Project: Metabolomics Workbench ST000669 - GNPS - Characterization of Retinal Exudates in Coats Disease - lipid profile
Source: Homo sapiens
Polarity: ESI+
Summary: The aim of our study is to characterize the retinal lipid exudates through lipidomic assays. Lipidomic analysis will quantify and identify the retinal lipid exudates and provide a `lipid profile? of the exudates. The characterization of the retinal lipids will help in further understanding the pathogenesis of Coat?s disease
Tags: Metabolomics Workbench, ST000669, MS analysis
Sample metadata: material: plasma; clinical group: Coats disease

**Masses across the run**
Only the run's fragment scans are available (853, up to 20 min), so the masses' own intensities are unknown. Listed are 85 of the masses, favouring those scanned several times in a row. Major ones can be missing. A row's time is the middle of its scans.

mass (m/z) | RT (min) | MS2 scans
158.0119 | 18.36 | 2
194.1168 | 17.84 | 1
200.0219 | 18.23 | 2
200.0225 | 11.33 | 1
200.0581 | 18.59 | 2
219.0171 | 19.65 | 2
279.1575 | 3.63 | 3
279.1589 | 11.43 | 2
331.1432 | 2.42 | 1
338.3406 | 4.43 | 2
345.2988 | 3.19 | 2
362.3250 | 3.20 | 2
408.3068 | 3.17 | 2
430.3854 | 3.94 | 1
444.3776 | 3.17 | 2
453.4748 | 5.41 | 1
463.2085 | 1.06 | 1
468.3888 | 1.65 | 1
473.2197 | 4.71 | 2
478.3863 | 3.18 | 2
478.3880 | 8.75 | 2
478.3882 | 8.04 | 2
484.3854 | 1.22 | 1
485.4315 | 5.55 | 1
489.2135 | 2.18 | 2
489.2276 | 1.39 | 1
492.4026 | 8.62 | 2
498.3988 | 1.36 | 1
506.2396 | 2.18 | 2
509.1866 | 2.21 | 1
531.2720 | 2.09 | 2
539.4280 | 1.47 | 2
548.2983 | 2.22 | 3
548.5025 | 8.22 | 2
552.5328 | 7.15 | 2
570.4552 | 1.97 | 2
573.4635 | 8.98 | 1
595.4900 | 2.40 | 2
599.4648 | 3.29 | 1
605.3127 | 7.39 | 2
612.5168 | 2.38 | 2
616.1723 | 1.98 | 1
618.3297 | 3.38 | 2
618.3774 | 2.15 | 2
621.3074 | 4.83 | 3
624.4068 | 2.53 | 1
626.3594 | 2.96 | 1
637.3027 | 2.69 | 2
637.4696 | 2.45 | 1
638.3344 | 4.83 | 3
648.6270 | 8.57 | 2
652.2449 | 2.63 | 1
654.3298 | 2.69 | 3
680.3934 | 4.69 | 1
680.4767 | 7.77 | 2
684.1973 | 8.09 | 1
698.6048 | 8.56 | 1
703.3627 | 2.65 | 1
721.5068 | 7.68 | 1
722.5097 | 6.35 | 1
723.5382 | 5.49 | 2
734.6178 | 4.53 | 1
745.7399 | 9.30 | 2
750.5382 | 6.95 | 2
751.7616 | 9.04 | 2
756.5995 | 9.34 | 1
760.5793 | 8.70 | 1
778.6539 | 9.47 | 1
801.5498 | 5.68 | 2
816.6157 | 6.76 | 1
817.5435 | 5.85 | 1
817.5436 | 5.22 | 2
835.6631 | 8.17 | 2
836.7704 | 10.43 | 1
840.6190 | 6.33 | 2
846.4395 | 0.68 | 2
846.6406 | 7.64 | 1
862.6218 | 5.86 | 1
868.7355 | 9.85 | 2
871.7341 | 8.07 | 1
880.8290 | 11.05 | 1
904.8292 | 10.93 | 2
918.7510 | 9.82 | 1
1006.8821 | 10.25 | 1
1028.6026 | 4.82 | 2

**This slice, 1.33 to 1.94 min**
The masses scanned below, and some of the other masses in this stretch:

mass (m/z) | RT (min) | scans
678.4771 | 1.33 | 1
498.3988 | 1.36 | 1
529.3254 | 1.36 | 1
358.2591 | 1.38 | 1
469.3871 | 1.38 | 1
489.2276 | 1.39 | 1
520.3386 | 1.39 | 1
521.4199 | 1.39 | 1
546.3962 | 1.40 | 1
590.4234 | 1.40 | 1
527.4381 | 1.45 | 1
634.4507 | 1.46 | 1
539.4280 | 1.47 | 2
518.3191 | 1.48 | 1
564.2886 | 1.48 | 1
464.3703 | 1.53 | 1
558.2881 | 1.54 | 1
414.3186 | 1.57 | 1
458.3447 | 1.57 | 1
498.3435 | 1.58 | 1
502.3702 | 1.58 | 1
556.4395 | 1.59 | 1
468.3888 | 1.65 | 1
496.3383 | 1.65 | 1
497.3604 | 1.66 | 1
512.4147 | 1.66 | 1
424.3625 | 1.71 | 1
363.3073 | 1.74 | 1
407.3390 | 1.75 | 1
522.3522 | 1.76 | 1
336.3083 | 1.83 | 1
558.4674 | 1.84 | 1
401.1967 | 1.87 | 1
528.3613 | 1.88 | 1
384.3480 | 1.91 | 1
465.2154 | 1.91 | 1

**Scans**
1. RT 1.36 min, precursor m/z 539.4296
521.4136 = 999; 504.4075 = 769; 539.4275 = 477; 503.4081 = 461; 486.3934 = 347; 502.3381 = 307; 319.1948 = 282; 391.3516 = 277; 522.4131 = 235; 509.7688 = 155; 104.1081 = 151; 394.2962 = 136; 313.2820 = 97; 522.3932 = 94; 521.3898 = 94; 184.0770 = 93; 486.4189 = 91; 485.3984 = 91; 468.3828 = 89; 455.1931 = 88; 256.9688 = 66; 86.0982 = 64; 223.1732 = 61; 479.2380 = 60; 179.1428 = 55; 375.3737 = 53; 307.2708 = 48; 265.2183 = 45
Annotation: Best ion formula, uncertain: C32H59O6+.

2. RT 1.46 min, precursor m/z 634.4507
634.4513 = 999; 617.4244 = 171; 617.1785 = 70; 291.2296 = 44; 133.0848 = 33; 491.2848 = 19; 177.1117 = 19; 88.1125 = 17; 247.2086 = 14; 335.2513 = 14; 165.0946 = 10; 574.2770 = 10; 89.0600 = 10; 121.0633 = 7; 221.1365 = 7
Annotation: Tentatively Nonoxynol-9, CCCCCCCCCc1ccc(OCCOCCOCCOCCOCCOCCOCCOCCOCCO)cc1 (C33H60O10, [M+NH4]+). Likely class: Phenol ethers.
Candidates for C33H60O10 [M+NH4]+, with the chance of each: 0.64 Nonoxynol-9, CCCCCCCCCc1ccc(OCCOCCOCCOCCOCCOCCOCCOCCOCCO)cc1; 0.07 CCC(C)CCC(CC)c1ccc(OCCOCCOCCOCCOCCOCCOCCOCCOCCO)cc1; 0.06 CCC(C)CC(C)(CC)c1ccc(OCCOCCOCCOCCOCCOCCOCCOCCOCCO)cc1; 0.04 CCCCCCC(C)(C)c1ccc(OCCOCCOCCOCCOCCOCCOCCOCCOCCO)cc1; 0.19 other
Peaks: 634.4513 C33H64NO10+ precursor; 617.4244 C33H61O10+ loss of NH3; 491.2848 C24H43O10+; 291.2296 C19H31O2+; 221.1365 C10H21O5+; 177.1117 C8H17O4+; 133.0848 C6H13O3+; 89.0600 C4H9O2+

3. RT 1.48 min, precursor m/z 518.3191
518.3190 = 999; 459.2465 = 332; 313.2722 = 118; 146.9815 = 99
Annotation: Tentatively the lipid LPC 16:0 (C24H50NO7P, [M+Na]+).
Peaks: 518.3190 C24H50NNaO7P+ precursor; 459.2465 C21H41NaO7P+ loss of C3H9N; 313.2722 C19H37O3+; 146.9815 C2H5NaO4P+

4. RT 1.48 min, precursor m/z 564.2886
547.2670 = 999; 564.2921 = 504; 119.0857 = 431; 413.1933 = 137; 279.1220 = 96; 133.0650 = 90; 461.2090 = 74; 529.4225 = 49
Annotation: Best ion formula, uncertain: C33H42NO7+.
Peaks: 564.2921 C33H42NO7+ precursor; 547.2670 C33H39O7+ loss of NH3; 461.2090 C32H29O3+; 413.1933 C24H29O6+; 279.1220 C15H19O5+; 133.0650 C9H9O+; 119.0857 C9H11+

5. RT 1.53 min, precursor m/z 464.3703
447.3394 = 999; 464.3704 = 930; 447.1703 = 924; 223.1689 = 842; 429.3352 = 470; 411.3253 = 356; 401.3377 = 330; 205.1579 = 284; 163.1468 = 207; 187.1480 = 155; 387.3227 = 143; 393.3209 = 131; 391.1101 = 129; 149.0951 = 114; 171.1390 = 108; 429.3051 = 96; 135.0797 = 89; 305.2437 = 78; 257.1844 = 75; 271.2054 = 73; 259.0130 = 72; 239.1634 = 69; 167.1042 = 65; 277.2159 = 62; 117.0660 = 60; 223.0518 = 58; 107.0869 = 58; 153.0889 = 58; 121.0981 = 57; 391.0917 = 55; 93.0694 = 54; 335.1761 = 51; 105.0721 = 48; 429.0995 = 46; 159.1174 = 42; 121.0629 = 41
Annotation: C28H50NO4+; most likely C28H46O4 as [M+NH4]+. No structure assigned.
Peaks: 464.3704 C28H50NO4+ precursor; 429.3352 C28H45O3+ loss of H2O + NH3; 411.3253 C28H43O2+ loss of 2 H2O + NH3; 393.3209 C24H43NO3+•; 387.3227 C26H43O2+ loss of C2H7NO2; 277.2159 C18H29O2+; 239.1634 C14H23O3+; 223.1689 C14H23O2+; 205.1579 C14H21O+; 187.1480 C14H19+; 163.1468 C12H19+; 159.1174 C12H15+; 149.0951 C10H13O+; 135.0797 C9H11O+; 93.0694 C7H9+

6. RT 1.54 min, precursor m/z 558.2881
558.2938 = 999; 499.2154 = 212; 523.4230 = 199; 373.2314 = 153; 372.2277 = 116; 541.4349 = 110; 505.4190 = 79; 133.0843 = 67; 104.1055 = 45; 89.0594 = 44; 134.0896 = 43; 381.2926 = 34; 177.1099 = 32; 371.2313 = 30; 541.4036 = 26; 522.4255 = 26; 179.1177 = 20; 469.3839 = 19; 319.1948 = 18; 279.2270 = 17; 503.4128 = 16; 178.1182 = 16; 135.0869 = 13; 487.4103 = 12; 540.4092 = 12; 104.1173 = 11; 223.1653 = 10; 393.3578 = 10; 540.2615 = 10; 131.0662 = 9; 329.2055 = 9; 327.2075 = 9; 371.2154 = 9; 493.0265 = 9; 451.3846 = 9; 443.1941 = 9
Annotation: Mass differences fit C3H9N to 499.2154. Low-mass fragments fit 104.1173 C4H14N3+, 89.0594 C4H9O2+. Often a marker: 89.0594 (polyethylene glycol unit); isomers are possible. No confident formula. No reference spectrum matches.

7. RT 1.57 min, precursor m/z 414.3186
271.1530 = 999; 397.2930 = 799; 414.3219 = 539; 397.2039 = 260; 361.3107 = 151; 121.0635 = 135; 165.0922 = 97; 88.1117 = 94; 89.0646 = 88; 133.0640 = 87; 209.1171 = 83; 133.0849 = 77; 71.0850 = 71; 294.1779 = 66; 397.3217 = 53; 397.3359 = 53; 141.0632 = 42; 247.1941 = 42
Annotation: C23H44NO5+; most likely C23H40O5 as [M+NH4]+. No structure assigned.
Candidates for C23H40O5 [M+NH4]+, with the chance of each: 0.31 CCCCCCC(C)(C)c1ccc(OCCOCCOCCOCCO)cc1; 0.18 nonoxynol 4, CCCCCCCCCc1ccc(OCCOCCOCCOCCO)cc1; 0.05 CC(C)CCCCCCc1ccc(OCCOCCOCCOCCO)cc1; 0.03 CCCCCC(C)(CC)c1ccc(OCCOCCOCCOCCO)cc1; 0.43 other
Peaks: 414.3219 C23H44NO5+ precursor; 397.2930 C23H41O5+ loss of NH3; 271.1530 C14H23O5+; 209.1171 C12H17O3+; 133.0640 C9H9O+; 121.0635 C8H9O+; 71.0850 C5H11+

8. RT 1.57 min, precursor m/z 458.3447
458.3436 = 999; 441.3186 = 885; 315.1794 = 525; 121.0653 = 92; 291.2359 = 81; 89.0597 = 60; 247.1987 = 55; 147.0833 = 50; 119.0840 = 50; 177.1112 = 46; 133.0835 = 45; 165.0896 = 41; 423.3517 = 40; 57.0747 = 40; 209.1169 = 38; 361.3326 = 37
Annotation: C25H48NO6+; most likely C25H44O6 as [M+NH4]+. No structure assigned. Likely class: Benzene and substituted derivatives.
Candidates for C25H44O6 [M+NH4]+, with the chance of each: 0.50 CCCCCCC(C)(C)c1ccc(OCCOCCOCCOCCOCCO)cc1; 0.06 CCCCCCCCCc1ccc(OCCOCCOCCOCCOCCO)cc1; 0.04 CCC(C)CCC(CC)c1ccc(OCCOCCOCCOCCOCCO)cc1; 0.04 CCCCCC(C)(CC)c1ccc(OCCOCCOCCOCCOCCO)cc1; 0.36 other
Peaks: 458.3436 C25H48NO6+ precursor; 441.3186 C25H45O6+ loss of NH3; 315.1794 C16H27O6+; 209.1169 C12H17O3+; 165.0896 C10H13O2+; 121.0653 C8H9O+

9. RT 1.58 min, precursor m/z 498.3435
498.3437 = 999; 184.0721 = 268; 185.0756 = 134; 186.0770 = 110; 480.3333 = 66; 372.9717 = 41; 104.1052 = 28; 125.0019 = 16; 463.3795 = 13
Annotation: Best ion formula, uncertain: C24H51NO7P+. The selected precursor is its M+2 isotope peak.

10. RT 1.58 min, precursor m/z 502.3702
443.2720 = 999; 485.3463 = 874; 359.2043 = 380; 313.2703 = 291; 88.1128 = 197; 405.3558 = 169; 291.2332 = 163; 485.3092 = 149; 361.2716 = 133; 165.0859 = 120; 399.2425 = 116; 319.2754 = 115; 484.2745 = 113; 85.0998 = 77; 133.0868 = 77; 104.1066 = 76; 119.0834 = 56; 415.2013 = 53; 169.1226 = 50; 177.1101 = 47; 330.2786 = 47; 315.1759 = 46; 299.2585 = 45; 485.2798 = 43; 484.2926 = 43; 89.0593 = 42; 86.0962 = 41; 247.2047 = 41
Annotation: Best ion formula, uncertain: C27H52NO7+.

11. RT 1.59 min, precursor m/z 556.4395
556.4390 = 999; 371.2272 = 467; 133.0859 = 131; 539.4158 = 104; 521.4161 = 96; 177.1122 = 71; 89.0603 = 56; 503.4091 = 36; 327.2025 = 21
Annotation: [M+NH4]+ of C28H58O9; a weak lead is Octaethylene glycol monododecyl ether, CCCCCCCCCCCCOCCOCCOCCOCCOCCOCCOCCOCCO or something close to it. Likely class: Organooxygen compounds.
Peaks: 556.4390 C28H62NO9+ precursor; 539.4158 C28H59O9+ loss of NH3; 371.2272 C16H35O9+; 327.2025 C14H31O8+; 177.1122 C8H17O4+; 133.0859 C6H13O3+; 89.0603 C4H9O2+

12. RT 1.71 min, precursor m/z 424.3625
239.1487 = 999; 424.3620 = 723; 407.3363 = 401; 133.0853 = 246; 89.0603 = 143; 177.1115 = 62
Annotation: [M+NH4]+ of C22H46O6; probably Laureth-5, CCCCCCCCCCCCOCCOCCOCCOCCOCCO or a near isomer. Likely class: Organooxygen compounds.
Peaks: 424.3620 C22H50NO6+ precursor; 407.3363 C22H47O6+ loss of NH3; 239.1487 C10H23O6+

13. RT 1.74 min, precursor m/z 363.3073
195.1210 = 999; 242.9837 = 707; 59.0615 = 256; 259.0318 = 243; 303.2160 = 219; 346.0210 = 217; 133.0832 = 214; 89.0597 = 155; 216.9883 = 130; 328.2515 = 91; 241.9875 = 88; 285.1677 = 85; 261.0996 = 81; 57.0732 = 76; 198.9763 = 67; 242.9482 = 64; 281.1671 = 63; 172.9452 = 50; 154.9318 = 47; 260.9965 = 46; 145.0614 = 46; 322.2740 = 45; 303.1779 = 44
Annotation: Best ion formula, uncertain: C20H43O5+. This scan alone may not settle the call.

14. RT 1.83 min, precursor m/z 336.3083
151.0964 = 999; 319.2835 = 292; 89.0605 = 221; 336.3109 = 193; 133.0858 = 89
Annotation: [M+NH4]+ of C18H38O4; probably Triethylene Glycol Monododecyl Ether, CCCCCCCCCCCCOCCOCCOCCO or a near isomer. Likely class: Organooxygen compounds.
Peaks: 336.3109 C18H42NO4+ precursor; 319.2835 C18H39O4+ loss of NH3; 151.0964 C6H15O4+

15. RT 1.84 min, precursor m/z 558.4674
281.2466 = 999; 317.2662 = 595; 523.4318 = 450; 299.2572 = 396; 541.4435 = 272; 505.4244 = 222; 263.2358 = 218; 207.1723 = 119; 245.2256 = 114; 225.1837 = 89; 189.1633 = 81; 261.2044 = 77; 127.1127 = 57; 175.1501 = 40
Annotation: Mass differences fit NH3 to 541.4435, H2O + NH3 to 523.4318. Formula candidates: C32H64NO6+ 0.58. Top candidate: [M+NH4]+ of C32H60O6. Assuming C32H64NO6+: fragments: 541.4435 C32H61O6+, 523.4318 C32H59O5+, 505.4244 C32H57O4+, 317.2662 C18H37O4+, 299.2572 C18H35O3+, 281.2466 C18H33O2+, 263.2358 C18H31O+, 261.2044 C14H29O4+, 245.2256 C18H29+, 225.1837 C14H25O2+, 189.1633 C14H21+. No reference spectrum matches.

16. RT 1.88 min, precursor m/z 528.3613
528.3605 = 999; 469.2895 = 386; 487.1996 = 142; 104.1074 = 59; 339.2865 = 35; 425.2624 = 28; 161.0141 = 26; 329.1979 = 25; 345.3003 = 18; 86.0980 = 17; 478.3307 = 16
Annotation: Mass differences fit C3H9N to 469.2895. Low-mass fragments fit 104.1074 C5H14NO+. Often a marker: 104.1074 (choline); isomers are possible. No confident formula. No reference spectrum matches.

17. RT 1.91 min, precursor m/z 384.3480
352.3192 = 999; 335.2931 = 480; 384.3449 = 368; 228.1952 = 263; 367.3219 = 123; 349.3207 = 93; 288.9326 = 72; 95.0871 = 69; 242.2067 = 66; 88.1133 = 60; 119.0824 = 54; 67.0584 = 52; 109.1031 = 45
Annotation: The ion is C23H46NO3+. This scan alone may not settle the call.
Candidates for C23H45NO3 [M+H]+, with the chance of each: 0.38 Serinolamide A, CCCCCCCCCCCCCC=CCCC(=O)N(C)C(CO)COC; 0.08 methyl 4-(octadecylamino)-4-oxobutanoate, CCCCCCCCCCCCCCCCCCNC(=O)CCC(=O)OC; 0.07 CCCCCCCCCCCCCCCC=C(C)C(=O)NC(CO)COC; 0.47 other
Peaks: 384.3449 C23H46NO3+ precursor; 367.3219 C23H43O3+ loss of NH3; 352.3192 C22H42NO2+ loss of CH4O; 335.2931 C22H39O2+; 228.1952 C13H26NO2+

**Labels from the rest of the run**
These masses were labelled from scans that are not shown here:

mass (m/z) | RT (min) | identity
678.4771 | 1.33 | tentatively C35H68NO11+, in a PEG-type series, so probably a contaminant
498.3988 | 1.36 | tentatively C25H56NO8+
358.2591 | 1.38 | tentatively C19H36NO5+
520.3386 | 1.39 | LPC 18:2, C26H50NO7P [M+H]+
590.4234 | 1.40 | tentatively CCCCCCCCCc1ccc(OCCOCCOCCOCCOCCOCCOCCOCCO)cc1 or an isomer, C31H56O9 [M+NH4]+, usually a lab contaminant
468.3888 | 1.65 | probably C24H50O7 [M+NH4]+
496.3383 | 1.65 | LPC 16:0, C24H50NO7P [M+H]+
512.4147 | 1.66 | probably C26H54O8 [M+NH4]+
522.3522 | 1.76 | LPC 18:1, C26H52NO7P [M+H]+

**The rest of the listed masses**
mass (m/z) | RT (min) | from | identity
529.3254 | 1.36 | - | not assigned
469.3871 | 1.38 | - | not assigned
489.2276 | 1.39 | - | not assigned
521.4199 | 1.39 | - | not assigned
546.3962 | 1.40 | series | probably a PEG-type polymer or detergent, one of a series with steps of C2H4O
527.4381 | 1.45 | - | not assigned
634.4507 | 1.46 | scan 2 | tentatively Nonoxynol-9, C33H60O10 [M+NH4]+, usually a lab contaminant
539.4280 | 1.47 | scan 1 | tentatively C32H59O6+
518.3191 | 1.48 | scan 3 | tentatively LPC 16:0, C24H50NO7P [M+Na]+
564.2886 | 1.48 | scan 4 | tentatively C33H42NO7+
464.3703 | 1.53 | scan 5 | probably C28H46O4 [M+NH4]+
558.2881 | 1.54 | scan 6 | not assigned
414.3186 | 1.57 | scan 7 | probably C23H40O5 [M+NH4]+, in a PEG-type series, so probably a contaminant
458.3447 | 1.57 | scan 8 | probably C25H44O6 [M+NH4]+, in a PEG-type series, so probably a contaminant
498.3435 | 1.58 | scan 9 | perhaps an isotope peak of C24H51NO7P+
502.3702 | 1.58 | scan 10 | tentatively C27H52NO7+, in a PEG-type series, so probably a contaminant
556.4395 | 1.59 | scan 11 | tentatively Octaethylene glycol monododecyl ether or an isomer, C28H58O9 [M+NH4]+, usually a lab contaminant
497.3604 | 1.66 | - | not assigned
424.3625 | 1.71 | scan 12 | likely Laureth-5 or an isomer, C22H46O6 [M+NH4]+, usually a lab contaminant
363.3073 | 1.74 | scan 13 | tentatively C20H43O5+
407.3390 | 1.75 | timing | probably [M+H]+ of the molecule that gives 424.3625 (likely Laureth-5 or an isomer), usually a lab contaminant
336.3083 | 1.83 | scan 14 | likely Triethylene Glycol Monododecyl Ether or an isomer, C18H38O4 [M+NH4]+, usually a lab contaminant
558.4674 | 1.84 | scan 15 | not assigned
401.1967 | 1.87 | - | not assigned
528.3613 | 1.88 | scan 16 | not assigned
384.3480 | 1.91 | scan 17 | probably C23H46NO3+
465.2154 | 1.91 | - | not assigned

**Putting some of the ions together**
- At 1.71 min, 2 masses probably come from one molecule, likely Laureth-5 or an isomer (C22H46O6), usually a lab contaminant: 424.3625 [M+NH4]+ and 407.3390 [M+H]+.